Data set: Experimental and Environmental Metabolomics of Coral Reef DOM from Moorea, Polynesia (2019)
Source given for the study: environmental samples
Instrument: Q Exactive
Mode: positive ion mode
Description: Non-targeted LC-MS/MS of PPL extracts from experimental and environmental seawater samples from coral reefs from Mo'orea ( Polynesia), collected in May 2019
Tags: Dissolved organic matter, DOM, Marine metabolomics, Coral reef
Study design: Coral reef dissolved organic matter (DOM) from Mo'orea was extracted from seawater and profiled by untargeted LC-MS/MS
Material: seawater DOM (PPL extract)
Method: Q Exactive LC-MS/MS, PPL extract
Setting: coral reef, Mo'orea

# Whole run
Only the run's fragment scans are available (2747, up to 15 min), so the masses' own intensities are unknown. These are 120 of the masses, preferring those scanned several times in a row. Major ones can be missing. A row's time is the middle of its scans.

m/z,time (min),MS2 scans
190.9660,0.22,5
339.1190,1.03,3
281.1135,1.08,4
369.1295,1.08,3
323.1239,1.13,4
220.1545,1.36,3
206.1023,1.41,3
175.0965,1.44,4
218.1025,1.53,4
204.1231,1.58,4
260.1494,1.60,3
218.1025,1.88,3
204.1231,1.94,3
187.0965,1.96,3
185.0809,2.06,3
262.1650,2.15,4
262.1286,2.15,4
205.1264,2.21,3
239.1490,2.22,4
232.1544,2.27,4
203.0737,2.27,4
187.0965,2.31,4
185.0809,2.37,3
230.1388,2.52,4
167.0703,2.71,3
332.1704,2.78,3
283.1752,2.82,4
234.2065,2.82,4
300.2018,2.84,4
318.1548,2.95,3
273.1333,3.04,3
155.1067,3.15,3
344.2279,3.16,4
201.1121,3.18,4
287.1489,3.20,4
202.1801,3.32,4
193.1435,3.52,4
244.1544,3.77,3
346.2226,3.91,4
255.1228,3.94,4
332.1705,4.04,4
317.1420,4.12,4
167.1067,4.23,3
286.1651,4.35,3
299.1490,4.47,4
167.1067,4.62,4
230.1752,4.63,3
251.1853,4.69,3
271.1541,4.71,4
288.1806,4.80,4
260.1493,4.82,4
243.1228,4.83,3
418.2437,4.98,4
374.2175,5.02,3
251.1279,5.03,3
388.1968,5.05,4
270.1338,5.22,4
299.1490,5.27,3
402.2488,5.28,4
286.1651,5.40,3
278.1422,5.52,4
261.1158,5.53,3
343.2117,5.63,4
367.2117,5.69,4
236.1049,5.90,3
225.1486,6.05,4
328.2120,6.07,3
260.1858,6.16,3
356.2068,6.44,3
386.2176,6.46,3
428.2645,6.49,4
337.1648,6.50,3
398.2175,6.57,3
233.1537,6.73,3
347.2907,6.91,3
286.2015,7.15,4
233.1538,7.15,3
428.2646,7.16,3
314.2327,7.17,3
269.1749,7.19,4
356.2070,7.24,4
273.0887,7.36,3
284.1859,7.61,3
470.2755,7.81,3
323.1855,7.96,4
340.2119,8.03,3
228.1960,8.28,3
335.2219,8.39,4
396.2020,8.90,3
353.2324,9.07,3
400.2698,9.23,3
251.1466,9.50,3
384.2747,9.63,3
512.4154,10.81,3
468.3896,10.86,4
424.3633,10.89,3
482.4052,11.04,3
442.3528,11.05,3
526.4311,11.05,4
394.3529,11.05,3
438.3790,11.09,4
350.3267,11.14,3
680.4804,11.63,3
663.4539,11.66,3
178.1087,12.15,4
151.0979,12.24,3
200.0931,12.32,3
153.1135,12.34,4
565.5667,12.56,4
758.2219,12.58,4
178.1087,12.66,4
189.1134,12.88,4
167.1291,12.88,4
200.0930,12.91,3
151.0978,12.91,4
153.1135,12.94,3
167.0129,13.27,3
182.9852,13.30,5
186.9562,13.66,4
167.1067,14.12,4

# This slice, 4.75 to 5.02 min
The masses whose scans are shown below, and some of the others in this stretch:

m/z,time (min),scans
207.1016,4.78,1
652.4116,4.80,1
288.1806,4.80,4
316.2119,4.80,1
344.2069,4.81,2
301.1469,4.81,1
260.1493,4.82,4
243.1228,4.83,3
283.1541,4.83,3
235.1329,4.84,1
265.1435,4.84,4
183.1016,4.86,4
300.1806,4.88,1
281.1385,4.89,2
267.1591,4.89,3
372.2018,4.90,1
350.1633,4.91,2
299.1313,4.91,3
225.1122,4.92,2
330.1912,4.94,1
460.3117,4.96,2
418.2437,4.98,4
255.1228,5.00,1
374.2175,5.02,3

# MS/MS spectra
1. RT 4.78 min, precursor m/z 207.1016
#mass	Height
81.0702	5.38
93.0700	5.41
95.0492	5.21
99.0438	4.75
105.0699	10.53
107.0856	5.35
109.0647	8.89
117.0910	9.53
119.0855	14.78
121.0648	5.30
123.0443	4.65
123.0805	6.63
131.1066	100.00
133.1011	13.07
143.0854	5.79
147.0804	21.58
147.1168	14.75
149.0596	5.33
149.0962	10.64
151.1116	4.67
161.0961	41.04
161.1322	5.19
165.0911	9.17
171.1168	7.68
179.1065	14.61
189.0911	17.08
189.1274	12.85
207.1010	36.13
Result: Composition C12H15O3+; not identified further. Estimated probability 1.00.
Peaks:
  81.0702 C6H9+
  93.0700 C7H9+
  95.0492 C6H7O+
  99.0438 C5H7O2+
  105.0699 C8H9+
  107.0856 C8H11+
  109.0647 C7H9O+ (loss of C5H6O2)
  119.0855 C9H11+ (loss of C3H4O3)
  121.0648 C8H9O+ (loss of C4H6O2)
  123.0443 C7H7O2+ (loss of C5H8O)
  143.0854 C11H11+ (loss of CH2O2 + H2O)
  147.0804 C10H11O+ (loss of C2H4O2)
  149.0596 C9H9O2+ (loss of C3H6O)
  151.1116 C10H15O+ (loss of C2O2)
  161.0961 C11H13O+ (loss of CH2O2)
  165.0911 C10H13O2+ (loss of C2H2O)
  179.1065 C11H15O2+ (loss of CO)
  189.0911 C12H13O2+ (loss of H2O)
  207.1010 C12H15O3+ precursor

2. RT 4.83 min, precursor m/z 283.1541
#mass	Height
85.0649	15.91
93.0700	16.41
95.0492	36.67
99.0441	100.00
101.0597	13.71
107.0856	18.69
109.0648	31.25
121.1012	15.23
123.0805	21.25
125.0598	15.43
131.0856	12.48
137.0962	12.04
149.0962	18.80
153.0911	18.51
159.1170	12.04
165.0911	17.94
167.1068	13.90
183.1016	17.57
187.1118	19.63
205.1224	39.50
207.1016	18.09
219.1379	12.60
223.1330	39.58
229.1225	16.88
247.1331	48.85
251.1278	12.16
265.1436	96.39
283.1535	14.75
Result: Composition C15H23O5+; not identified further. Estimated probability 1.00.
Peaks:
  85.0649 C5H9O+
  93.0700 C7H9+
  95.0492 C6H7O+
  99.0441 C5H7O2+
  101.0597 C5H9O2+
  107.0856 C8H11+
  109.0648 C7H9O+
  125.0598 C7H9O2+
  131.0856 C10H11+
  137.0962 C9H13O+
  153.0911 C9H13O2+
  159.1170 C12H15+
  165.0911 C10H13O2+
  167.1068 C10H15O2+
  183.1016 C10H15O3+
  187.1118 C13H15O+
  205.1224 C13H17O2+ (loss of C2H6O3)
  207.1016 C12H15O3+ (loss of C3H8O2)
  219.1379 C14H19O2+ (loss of CH2O2 + H2O)
  223.1330 C13H19O3+ (loss of C2H4O2)
  229.1225 C15H17O2+ (loss of 3 H2O)
  247.1331 C15H19O3+ (loss of 2 H2O)
  251.1278 C14H19O4+ (loss of CH4O)
  265.1436 C15H21O4+ (loss of H2O)
  283.1535 C15H23O5+ precursor

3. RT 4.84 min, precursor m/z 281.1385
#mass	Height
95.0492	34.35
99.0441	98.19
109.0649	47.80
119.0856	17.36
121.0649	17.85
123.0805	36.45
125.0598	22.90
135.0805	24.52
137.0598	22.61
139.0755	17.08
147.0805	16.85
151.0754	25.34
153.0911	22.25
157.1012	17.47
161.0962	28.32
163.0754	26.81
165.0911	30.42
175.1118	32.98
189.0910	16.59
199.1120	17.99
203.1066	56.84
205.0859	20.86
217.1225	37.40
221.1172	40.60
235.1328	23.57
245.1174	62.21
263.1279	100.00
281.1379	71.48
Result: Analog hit: artemisinin | CC1CCC2C(C)C(=O)OC3OC4(C)CCC1C32OO4 | [M+H-H2O]+ | delta +15.9949 | +O. That gives C15H21O5+. Treat the relationship as a lead only.
Peaks:
  95.0492 C6H7O+
  99.0441 C5H7O2+
  109.0649 C7H9O+
  119.0856 C9H11+
  121.0649 C8H9O+
  125.0598 C7H9O2+
  137.0598 C8H9O2+
  139.0755 C8H11O2+
  147.0805 C10H11O+
  151.0754 C9H11O2+
  161.0962 C11H13O+
  163.0754 C10H11O2+
  165.0911 C10H13O2+
  175.1118 C12H15O+
  189.0910 C12H13O2+ (loss of C3H8O3)
  199.1120 C14H15O+
  203.1066 C13H15O2+ (loss of C2H6O3)
  205.0859 C12H13O3+ (loss of C3H8O2)
  217.1225 C14H17O2+ (loss of CH2O2 + H2O)
  221.1172 C13H17O3+ (loss of C2H4O2)
  235.1328 C14H19O3+ (loss of CH2O2)
  245.1174 C15H17O3+ (loss of 2 H2O)
  263.1279 C15H19O4+ (loss of H2O)
  281.1379 C15H21O5+ precursor

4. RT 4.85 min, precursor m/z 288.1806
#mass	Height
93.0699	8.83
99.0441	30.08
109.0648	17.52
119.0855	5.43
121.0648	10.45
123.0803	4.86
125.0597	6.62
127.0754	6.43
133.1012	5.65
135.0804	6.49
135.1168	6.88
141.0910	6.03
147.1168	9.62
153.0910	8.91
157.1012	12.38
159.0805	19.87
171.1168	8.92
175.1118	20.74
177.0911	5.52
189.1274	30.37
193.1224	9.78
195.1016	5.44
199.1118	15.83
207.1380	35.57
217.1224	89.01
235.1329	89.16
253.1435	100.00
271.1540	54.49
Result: Ion C14H26NO5+, likely [M+NH4]+ of C14H22O5; structure open. Estimated probability 1.00.
Peaks:
  93.0699 C7H9+
  99.0441 C5H7O2+
  109.0648 C7H9O+
  119.0855 C9H11+
  121.0648 C8H9O+
  125.0597 C7H9O2+
  127.0754 C7H11O2+
  135.1168 C10H15+
  141.0910 C8H13O2+
  147.1168 C11H15+
  153.0910 C9H13O2+
  157.1012 C12H13+
  159.0805 C11H11O+
  171.1168 C13H15+
  175.1118 C12H15O+
  177.0911 C11H13O2+
  189.1274 C13H17O+
  193.1224 C12H17O2+
  195.1016 C11H15O3+
  199.1118 C14H15O+
  207.1380 C13H19O2+
  217.1224 C14H17O2+
  235.1329 C14H19O3+ (loss of 2 H2O + NH3)
  253.1435 C14H21O4+ (loss of H2O + NH3)
  271.1540 C14H23O5+ (loss of NH3)

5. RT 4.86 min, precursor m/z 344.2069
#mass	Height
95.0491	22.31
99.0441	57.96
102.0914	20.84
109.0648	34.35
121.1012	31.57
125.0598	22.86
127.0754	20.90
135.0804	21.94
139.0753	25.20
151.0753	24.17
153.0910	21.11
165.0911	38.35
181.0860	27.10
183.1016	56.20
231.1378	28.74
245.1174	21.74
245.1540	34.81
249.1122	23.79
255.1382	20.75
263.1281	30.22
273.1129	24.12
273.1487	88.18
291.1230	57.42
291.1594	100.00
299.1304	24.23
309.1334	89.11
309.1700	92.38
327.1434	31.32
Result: Composition C17H30NO6+; not identified further. Estimated probability 0.91.
Peaks:
  95.0491 C6H7O+
  99.0441 C5H7O2+
  109.0648 C7H9O+
  125.0598 C7H9O2+
  127.0754 C7H11O2+
  139.0753 C8H11O2+
  151.0753 C9H11O2+
  153.0910 C9H13O2+
  165.0911 C10H13O2+
  181.0860 C10H13O3+
  183.1016 C10H15O3+
  231.1378 C15H19O2+
  245.1174 C15H17O3+
  245.1540 C16H21O2+
  249.1122 C14H17O4+
  255.1382 C17H19O2+
  263.1281 C15H19O4+
  273.1487 C17H21O3+
  291.1594 C17H23O4+ (loss of 2 H2O + NH3)
  309.1700 C17H25O5+ (loss of H2O + NH3)

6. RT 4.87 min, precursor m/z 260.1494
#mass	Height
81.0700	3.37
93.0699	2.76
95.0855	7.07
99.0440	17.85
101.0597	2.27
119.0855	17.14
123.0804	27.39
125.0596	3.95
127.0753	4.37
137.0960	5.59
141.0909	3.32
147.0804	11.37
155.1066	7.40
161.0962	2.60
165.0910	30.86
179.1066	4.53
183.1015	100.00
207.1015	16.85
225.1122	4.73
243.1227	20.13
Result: Composition C12H22NO5+; not identified further. Estimated probability 1.00.
Peaks:
  95.0855 C7H11+
  99.0440 C5H7O2+
  119.0855 C9H11+
  127.0753 C7H11O2+
  137.0960 C9H13O+
  147.0804 C10H11O+
  155.1066 C9H15O2+
  165.0910 C10H13O2+
  179.1066 C11H15O2+
  183.1015 C10H15O3+ (loss of C2H7NO2)
  207.1015 C12H15O3+ (loss of 2 H2O + NH3)
  225.1122 C12H17O4+ (loss of H2O + NH3)
  243.1227 C12H19O5+ (loss of NH3)

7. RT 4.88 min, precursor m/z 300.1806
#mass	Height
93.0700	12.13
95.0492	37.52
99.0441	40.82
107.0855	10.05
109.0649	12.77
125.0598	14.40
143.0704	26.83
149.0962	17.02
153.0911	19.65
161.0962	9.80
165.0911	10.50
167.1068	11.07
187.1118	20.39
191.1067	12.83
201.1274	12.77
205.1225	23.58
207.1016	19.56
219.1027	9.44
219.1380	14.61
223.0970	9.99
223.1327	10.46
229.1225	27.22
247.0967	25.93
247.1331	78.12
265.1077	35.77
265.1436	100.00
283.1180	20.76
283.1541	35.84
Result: Ion C15H26NO5+, likely [M+NH4]+ of C15H22O5; structure open. Estimated probability 0.97.
Peaks:
  93.0700 C7H9+
  95.0492 C6H7O+
  99.0441 C5H7O2+
  107.0855 C8H11+
  109.0649 C7H9O+
  125.0598 C7H9O2+
  143.0704 C7H11O3+
  153.0911 C9H13O2+
  161.0962 C11H13O+
  165.0911 C10H13O2+
  167.1068 C10H15O2+
  187.1118 C13H15O+
  191.1067 C12H15O2+
  201.1274 C14H17O+
  205.1225 C13H17O2+
  207.1016 C12H15O3+
  219.1027 C13H15O3+
  219.1380 C14H19O2+
  223.0970 C12H15O4+
  223.1327 C13H19O3+ (loss of C2H7NO2)
  229.1225 C15H17O2+
  247.1331 C15H19O3+ (loss of 2 H2O + NH3)
  265.1436 C15H21O4+ (loss of H2O + NH3)
  283.1541 C15H23O5+ (loss of NH3)

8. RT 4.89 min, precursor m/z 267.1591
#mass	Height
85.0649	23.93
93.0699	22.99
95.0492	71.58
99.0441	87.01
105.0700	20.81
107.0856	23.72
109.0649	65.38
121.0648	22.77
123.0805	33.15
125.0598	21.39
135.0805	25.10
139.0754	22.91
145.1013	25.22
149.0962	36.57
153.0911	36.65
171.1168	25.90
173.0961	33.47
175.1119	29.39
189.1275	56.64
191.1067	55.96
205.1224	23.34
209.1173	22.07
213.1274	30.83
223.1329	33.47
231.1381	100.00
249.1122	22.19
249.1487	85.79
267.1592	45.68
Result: Composition C15H23O4+; not identified further. Estimated probability 1.00.
Peaks:
  85.0649 C5H9O+
  93.0699 C7H9+
  95.0492 C6H7O+
  99.0441 C5H7O2+
  105.0700 C8H9+
  107.0856 C8H11+
  109.0649 C7H9O+
  121.0648 C8H9O+
  125.0598 C7H9O2+
  139.0754 C8H11O2+
  145.1013 C11H13+
  153.0911 C9H13O2+
  171.1168 C13H15+
  173.0961 C12H13O+
  175.1119 C12H15O+ (loss of C3H8O3)
  189.1275 C13H17O+ (loss of C2H6O3)
  191.1067 C12H15O2+ (loss of C3H8O2)
  205.1224 C13H17O2+ (loss of C2H6O2)
  209.1173 C12H17O3+ (loss of C3H6O)
  213.1274 C15H17O+ (loss of 3 H2O)
  223.1329 C13H19O3+ (loss of C2H4O)
  231.1381 C15H19O2+ (loss of 2 H2O)
  249.1487 C15H21O3+ (loss of H2O)
  267.1592 C15H23O4+ precursor

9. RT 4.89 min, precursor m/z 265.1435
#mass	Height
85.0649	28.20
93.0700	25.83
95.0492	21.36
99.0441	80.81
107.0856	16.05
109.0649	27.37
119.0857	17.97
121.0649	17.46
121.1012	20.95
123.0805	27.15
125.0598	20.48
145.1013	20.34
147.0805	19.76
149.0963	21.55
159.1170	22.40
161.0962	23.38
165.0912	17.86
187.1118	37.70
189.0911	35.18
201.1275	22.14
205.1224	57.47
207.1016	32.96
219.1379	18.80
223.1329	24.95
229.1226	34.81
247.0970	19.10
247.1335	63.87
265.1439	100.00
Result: Composition C15H21O4+; not identified further. Estimated probability 1.00.
Peaks:
  85.0649 C5H9O+
  93.0700 C7H9+
  95.0492 C6H7O+
  99.0441 C5H7O2+
  107.0856 C8H11+
  109.0649 C7H9O+
  119.0857 C9H11+
  121.0649 C8H9O+
  125.0598 C7H9O2+
  145.1013 C11H13+
  147.0805 C10H11O+
  159.1170 C12H15+
  161.0962 C11H13O+
  165.0912 C10H13O2+
  187.1118 C13H15O+ (loss of C2H6O3)
  189.0911 C12H13O2+ (loss of C3H8O2)
  201.1275 C14H17O+ (loss of CH2O2 + H2O)
  205.1224 C13H17O2+ (loss of C2H4O2)
  207.1016 C12H15O3+ (loss of C3H6O)
  219.1379 C14H19O2+ (loss of CH2O2)
  223.1329 C13H19O3+ (loss of C2H2O)
  229.1226 C15H17O2+ (loss of 2 H2O)
  247.1335 C15H19O3+ (loss of H2O)
  265.1439 C15H21O4+ precursor

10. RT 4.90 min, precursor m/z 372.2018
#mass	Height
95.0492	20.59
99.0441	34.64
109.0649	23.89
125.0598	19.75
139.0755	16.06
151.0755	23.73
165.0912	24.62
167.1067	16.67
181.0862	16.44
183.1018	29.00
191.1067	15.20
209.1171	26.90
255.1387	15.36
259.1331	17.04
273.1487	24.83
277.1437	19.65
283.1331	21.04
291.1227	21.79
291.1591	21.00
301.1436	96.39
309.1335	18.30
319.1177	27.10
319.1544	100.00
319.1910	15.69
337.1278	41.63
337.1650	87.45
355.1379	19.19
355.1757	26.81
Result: Ion C18H30NO7+, likely [M+NH4]+ of C18H26O7; structure open. Estimated probability 0.97.
Peaks:
  95.0492 C6H7O+
  99.0441 C5H7O2+
  109.0649 C7H9O+
  125.0598 C7H9O2+
  139.0755 C8H11O2+
  151.0755 C9H11O2+
  165.0912 C10H13O2+
  167.1067 C10H15O2+
  181.0862 C10H13O3+
  183.1018 C10H15O3+
  191.1067 C12H15O2+
  209.1171 C12H17O3+
  255.1387 C17H19O2+
  259.1331 C16H19O3+
  273.1487 C17H21O3+
  277.1437 C16H21O4+
  283.1331 C18H19O3+
  291.1227 C16H19O5+
  291.1591 C17H23O4+
  301.1436 C18H21O4+
  309.1335 C16H21O6+
  319.1544 C18H23O5+ (loss of 2 H2O + NH3)
  337.1650 C18H25O6+ (loss of H2O + NH3)
  355.1757 C18H27O7+ (loss of NH3)

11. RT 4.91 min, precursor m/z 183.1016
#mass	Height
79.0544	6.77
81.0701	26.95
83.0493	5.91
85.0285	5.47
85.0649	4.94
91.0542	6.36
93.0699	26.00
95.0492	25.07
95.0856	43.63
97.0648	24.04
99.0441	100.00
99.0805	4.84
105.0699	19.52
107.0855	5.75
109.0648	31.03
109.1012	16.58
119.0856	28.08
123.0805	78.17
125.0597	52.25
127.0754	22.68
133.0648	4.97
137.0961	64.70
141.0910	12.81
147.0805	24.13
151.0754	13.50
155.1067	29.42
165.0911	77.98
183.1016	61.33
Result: Composition C10H15O3+; not identified further. Estimated probability 1.00.
Peaks:
  79.0544 C6H7+
  81.0701 C6H9+
  83.0493 C5H7O+
  85.0285 C4H5O2+ (loss of C6H10O)
  85.0649 C5H9O+ (loss of C5H6O2)
  91.0542 C7H7+ (loss of C3H8O3)
  93.0699 C7H9+ (loss of C3H6O3)
  95.0492 C6H7O+ (loss of C4H8O2)
  95.0856 C7H11+ (loss of C3H4O3)
  97.0648 C6H9O+ (loss of C4H6O2)
  99.0441 C5H7O2+ (loss of C5H8O)
  99.0805 C6H11O+ (loss of C4H4O2)
  105.0699 C8H9+ (loss of C2H6O3)
  107.0855 C8H11+ (loss of C2H4O3)
  109.0648 C7H9O+ (loss of C3H6O2)
  109.1012 C8H13+ (loss of C2H2O3)
  119.0856 C9H11+ (loss of CH2O2 + H2O)
  125.0597 C7H9O2+ (loss of C3H6O)
  127.0754 C7H11O2+ (loss of C3H4O)
  133.0648 C9H9O+
  137.0961 C9H13O+ (loss of CH2O2)
  141.0910 C8H13O2+ (loss of C2H2O)
  147.0805 C10H11O+ (loss of 2 H2O)
  151.0754 C9H11O2+ (loss of CH4O)
  155.1067 C9H15O2+ (loss of CO)
  165.0911 C10H13O2+ (loss of H2O)
  183.1016 C10H15O3+ precursor

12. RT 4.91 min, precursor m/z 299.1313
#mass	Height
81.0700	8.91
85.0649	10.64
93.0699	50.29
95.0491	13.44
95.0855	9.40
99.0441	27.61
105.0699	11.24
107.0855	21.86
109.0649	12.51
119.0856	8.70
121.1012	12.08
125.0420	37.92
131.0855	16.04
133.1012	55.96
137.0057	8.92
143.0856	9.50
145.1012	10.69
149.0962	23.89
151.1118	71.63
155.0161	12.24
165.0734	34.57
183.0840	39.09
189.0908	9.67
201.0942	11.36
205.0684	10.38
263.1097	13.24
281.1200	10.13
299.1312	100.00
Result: Composition C15H23O4S+; not identified further. Estimated probability 0.97.
Peaks:
  81.0700 C6H9+
  85.0649 C5H9O+
  93.0699 C7H9+
  95.0491 C6H7O+
  95.0855 C7H11+
  99.0441 C5H7O2+
  105.0699 C8H9+
  107.0855 C8H11+
  109.0649 C7H9O+
  119.0856 C9H11+
  125.0420 C7H9S+
  131.0855 C10H11+
  137.0057 C7H5OS+
  143.0856 C11H11+
  145.1012 C11H13+
  151.1118 C10H15O+
  155.0161 C7H7O2S+
  165.0734 C10H13S+
  183.0840 C10H15OS+
  189.0908 C12H13O2+
  201.0942 C10H17O2S+ (loss of C5H6O2)
  205.0684 C12H13OS+
  263.1097 C15H19O2S+ (loss of 2 H2O)
  281.1200 C15H21O3S+ (loss of H2O)
  299.1312 C15H23O4S+ precursor

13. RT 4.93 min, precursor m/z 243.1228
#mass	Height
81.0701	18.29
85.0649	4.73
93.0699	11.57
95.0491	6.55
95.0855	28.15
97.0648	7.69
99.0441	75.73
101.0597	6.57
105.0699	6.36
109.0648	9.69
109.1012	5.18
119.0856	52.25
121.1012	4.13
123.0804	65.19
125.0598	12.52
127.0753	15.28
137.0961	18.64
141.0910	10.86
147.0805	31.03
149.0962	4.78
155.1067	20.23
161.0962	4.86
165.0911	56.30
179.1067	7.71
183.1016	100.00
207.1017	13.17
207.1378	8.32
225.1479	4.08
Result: Composition C12H19O5+; not identified further. Estimated probability 1.00.
Peaks:
  81.0701 C6H9+
  85.0649 C5H9O+
  93.0699 C7H9+
  95.0491 C6H7O+
  95.0855 C7H11+
  97.0648 C6H9O+
  99.0441 C5H7O2+
  101.0597 C5H9O2+
  105.0699 C8H9+
  109.0648 C7H9O+
  109.1012 C8H13+
  119.0856 C9H11+
  125.0598 C7H9O2+
  127.0753 C7H11O2+
  137.0961 C9H13O+
  141.0910 C8H13O2+
  147.0805 C10H11O+
  155.1067 C9H15O2+ (loss of C3H4O3)
  161.0962 C11H13O+
  165.0911 C10H13O2+ (loss of C2H6O3)
  179.1067 C11H15O2+ (loss of CH2O2 + H2O)
  183.1016 C10H15O3+ (loss of C2H4O2)
  207.1017 C12H15O3+ (loss of 2 H2O)

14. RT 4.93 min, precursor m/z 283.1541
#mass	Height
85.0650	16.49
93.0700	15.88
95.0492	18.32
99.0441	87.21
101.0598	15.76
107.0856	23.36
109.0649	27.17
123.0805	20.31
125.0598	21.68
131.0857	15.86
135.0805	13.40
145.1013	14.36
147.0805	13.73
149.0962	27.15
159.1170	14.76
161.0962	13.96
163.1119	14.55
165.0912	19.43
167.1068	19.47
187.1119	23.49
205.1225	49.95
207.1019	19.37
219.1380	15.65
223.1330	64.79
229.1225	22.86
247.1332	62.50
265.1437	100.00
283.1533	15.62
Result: Composition C15H23O5+; not identified further. Estimated probability 1.00.
Peaks:
  85.0650 C5H9O+
  93.0700 C7H9+
  95.0492 C6H7O+
  99.0441 C5H7O2+
  101.0598 C5H9O2+
  107.0856 C8H11+
  109.0649 C7H9O+
  125.0598 C7H9O2+
  131.0857 C10H11+
  145.1013 C11H13+
  147.0805 C10H11O+
  159.1170 C12H15+
  161.0962 C11H13O+
  163.1119 C11H15O+
  165.0912 C10H13O2+
  167.1068 C10H15O2+
  187.1119 C13H15O+
  205.1225 C13H17O2+ (loss of C2H6O3)
  207.1019 C12H15O3+ (loss of C3H8O2)
  219.1380 C14H19O2+ (loss of CH2O2 + H2O)
  223.1330 C13H19O3+ (loss of C2H4O2)
  229.1225 C15H17O2+ (loss of 3 H2O)
  247.1332 C15H19O3+ (loss of 2 H2O)
  265.1437 C15H21O4+ (loss of H2O)
  283.1533 C15H23O5+ precursor

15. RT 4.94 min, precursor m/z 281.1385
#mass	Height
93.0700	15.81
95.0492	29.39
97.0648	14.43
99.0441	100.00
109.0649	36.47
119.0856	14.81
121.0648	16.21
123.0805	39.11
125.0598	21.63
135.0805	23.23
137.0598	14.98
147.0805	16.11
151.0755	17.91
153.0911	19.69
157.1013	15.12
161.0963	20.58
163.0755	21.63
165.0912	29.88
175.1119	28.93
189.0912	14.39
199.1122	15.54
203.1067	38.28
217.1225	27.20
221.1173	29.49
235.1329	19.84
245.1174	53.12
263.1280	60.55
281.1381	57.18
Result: Composition C15H21O5+; not identified further. Estimated probability 1.00.
Peaks:
  93.0700 C7H9+
  95.0492 C6H7O+
  97.0648 C6H9O+
  99.0441 C5H7O2+
  109.0649 C7H9O+
  119.0856 C9H11+
  121.0648 C8H9O+
  125.0598 C7H9O2+
  137.0598 C8H9O2+
  147.0805 C10H11O+
  151.0755 C9H11O2+
  153.0911 C9H13O2+
  157.1013 C12H13+
  161.0963 C11H13O+
  163.0755 C10H11O2+
  165.0912 C10H13O2+
  175.1119 C12H15O+
  189.0912 C12H13O2+ (loss of C3H8O3)
  199.1122 C14H15O+
  203.1067 C13H15O2+ (loss of C2H6O3)
  217.1225 C14H17O2+ (loss of CH2O2 + H2O)
  221.1173 C13H17O3+ (loss of C2H4O2)
  235.1329 C14H19O3+ (loss of CH2O2)
  245.1174 C15H17O3+ (loss of 2 H2O)
  263.1280 C15H19O4+ (loss of H2O)
  281.1381 C15H21O5+ precursor

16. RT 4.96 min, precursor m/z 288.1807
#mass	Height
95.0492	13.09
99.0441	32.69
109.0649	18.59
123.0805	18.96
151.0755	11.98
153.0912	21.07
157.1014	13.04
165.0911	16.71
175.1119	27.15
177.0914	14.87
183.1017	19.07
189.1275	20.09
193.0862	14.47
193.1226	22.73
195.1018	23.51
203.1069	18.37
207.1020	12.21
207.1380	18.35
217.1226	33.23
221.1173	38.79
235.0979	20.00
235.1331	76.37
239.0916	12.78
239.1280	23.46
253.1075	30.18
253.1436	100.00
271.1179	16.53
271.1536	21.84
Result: Ion C14H26NO5+, likely [M+NH4]+ of C14H22O5; structure open. Estimated probability 0.97.
Peaks:
  95.0492 C6H7O+
  99.0441 C5H7O2+
  109.0649 C7H9O+
  151.0755 C9H11O2+
  153.0912 C9H13O2+
  157.1014 C12H13+
  175.1119 C12H15O+
  177.0914 C11H13O2+
  183.1017 C10H15O3+
  189.1275 C13H17O+
  193.0862 C11H13O3+
  193.1226 C12H17O2+
  195.1018 C11H15O3+
  203.1069 C13H15O2+
  207.1020 C12H15O3+
  207.1380 C13H19O2+
  217.1226 C14H17O2+
  221.1173 C13H17O3+
  235.1331 C14H19O3+ (loss of 2 H2O + NH3)
  239.1280 C13H19O4+
  253.1436 C14H21O4+ (loss of H2O + NH3)
  271.1536 C14H23O5+ (loss of NH3)

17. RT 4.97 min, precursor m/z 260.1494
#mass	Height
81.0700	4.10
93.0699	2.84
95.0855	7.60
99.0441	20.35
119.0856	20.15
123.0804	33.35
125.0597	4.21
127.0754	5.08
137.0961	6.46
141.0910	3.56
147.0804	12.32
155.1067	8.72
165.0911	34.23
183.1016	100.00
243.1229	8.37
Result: Composition C12H22NO5+; not identified further. Estimated probability 1.00.
Peaks:
  81.0700 C6H9+
  95.0855 C7H11+
  99.0441 C5H7O2+
  119.0856 C9H11+
  125.0597 C7H9O2+
  127.0754 C7H11O2+
  137.0961 C9H13O+
  147.0804 C10H11O+
  155.1067 C9H15O2+
  165.0911 C10H13O2+
  183.1016 C10H15O3+ (loss of C2H7NO2)
  243.1229 C12H19O5+ (loss of NH3)

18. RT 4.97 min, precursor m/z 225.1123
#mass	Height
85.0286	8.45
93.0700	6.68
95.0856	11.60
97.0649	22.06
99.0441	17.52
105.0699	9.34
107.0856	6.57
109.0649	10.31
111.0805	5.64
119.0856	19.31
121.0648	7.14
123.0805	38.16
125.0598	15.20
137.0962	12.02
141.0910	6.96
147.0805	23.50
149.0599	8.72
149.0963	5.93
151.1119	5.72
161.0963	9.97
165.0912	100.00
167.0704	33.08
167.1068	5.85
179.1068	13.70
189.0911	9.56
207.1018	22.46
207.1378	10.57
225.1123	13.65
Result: Composition C12H17O4+; not identified further. Estimated probability 1.00.
Peaks:
  85.0286 C4H5O2+
  93.0700 C7H9+
  95.0856 C7H11+
  97.0649 C6H9O+
  99.0441 C5H7O2+
  105.0699 C8H9+
  107.0856 C8H11+
  109.0649 C7H9O+
  111.0805 C7H11O+
  119.0856 C9H11+
  121.0648 C8H9O+
  125.0598 C7H9O2+
  137.0962 C9H13O+ (loss of C3H4O3)
  141.0910 C8H13O2+ (loss of C4H4O2)
  147.0805 C10H11O+ (loss of C2H6O3)
  149.0599 C9H9O2+ (loss of C3H8O2)
  151.1119 C10H15O+ (loss of C2H2O3)
  161.0963 C11H13O+ (loss of CH2O2 + H2O)
  165.0912 C10H13O2+ (loss of C2H4O2)
  167.0704 C9H11O3+ (loss of C3H6O)
  167.1068 C10H15O2+ (loss of C2H2O2)
  179.1068 C11H15O2+ (loss of CH2O2)
  189.0911 C12H13O2+ (loss of 2 H2O)
  207.1018 C12H15O3+ (loss of H2O)
  225.1123 C12H17O4+ precursor

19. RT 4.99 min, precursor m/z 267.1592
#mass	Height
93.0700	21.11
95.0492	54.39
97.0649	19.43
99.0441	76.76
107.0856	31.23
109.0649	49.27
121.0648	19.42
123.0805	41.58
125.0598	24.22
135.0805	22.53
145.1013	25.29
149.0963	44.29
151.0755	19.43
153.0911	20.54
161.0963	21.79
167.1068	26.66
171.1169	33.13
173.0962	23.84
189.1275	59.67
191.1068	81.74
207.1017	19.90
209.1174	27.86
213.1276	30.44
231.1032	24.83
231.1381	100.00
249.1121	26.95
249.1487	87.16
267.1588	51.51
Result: Composition C15H23O4+; not identified further. Estimated probability 1.00.
Peaks:
  93.0700 C7H9+
  95.0492 C6H7O+
  97.0649 C6H9O+
  99.0441 C5H7O2+
  107.0856 C8H11+
  109.0649 C7H9O+
  121.0648 C8H9O+
  125.0598 C7H9O2+
  145.1013 C11H13+
  151.0755 C9H11O2+
  153.0911 C9H13O2+
  161.0963 C11H13O+
  167.1068 C10H15O2+
  171.1169 C13H15+
  173.0962 C12H13O+
  189.1275 C13H17O+ (loss of C2H6O3)
  191.1068 C12H15O2+ (loss of C3H8O2)
  207.1017 C12H15O3+ (loss of C3H8O)
  209.1174 C12H17O3+ (loss of C3H6O)
  213.1276 C15H17O+ (loss of 3 H2O)
  231.1381 C15H19O2+ (loss of 2 H2O)
  249.1487 C15H21O3+ (loss of H2O)
  267.1588 C15H23O4+ precursor

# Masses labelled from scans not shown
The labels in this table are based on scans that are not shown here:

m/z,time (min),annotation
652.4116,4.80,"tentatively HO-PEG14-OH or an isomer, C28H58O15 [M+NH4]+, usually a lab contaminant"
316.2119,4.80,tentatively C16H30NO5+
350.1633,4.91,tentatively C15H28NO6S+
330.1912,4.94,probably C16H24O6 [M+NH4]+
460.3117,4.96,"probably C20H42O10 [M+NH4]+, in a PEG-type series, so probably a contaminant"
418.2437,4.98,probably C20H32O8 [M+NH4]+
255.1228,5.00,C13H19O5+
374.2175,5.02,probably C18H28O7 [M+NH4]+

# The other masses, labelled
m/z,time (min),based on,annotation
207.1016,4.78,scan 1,C12H15O3+
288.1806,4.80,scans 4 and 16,probably C14H22O5 [M+NH4]+
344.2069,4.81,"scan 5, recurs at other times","C17H30NO6+ (perhaps background, or a peak's tail)"
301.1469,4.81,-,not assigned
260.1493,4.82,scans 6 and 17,C12H22NO5+
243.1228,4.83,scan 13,C12H19O5+
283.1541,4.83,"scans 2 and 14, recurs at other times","C15H23O5+ (perhaps background, or a peak's tail)"
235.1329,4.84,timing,probably [M+H-2H2O]+ of the molecule that gives 288.1806 (C14H22O5)
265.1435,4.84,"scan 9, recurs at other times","C15H21O4+ (perhaps background, or a peak's tail)"
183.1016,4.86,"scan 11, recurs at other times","C10H15O3+ (perhaps background, or a peak's tail)"
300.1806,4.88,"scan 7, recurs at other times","probably C15H22O5 [M+NH4]+ (perhaps background, or a peak's tail)"
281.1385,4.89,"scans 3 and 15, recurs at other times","C15H21O5+ (perhaps background, or a peak's tail)"
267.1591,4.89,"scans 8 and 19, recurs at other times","C15H23O4+ (perhaps background, or a peak's tail)"
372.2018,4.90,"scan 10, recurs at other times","probably C18H26O7 [M+NH4]+ (perhaps background, or a peak's tail)"
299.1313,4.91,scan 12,C15H23O4S+
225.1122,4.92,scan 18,C12H17O4+

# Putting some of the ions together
- At 4.80 min, 2 masses probably come from one molecule, C14H22O5: 288.1806 [M+NH4]+ and 235.1329 [M+H-2H2O]+.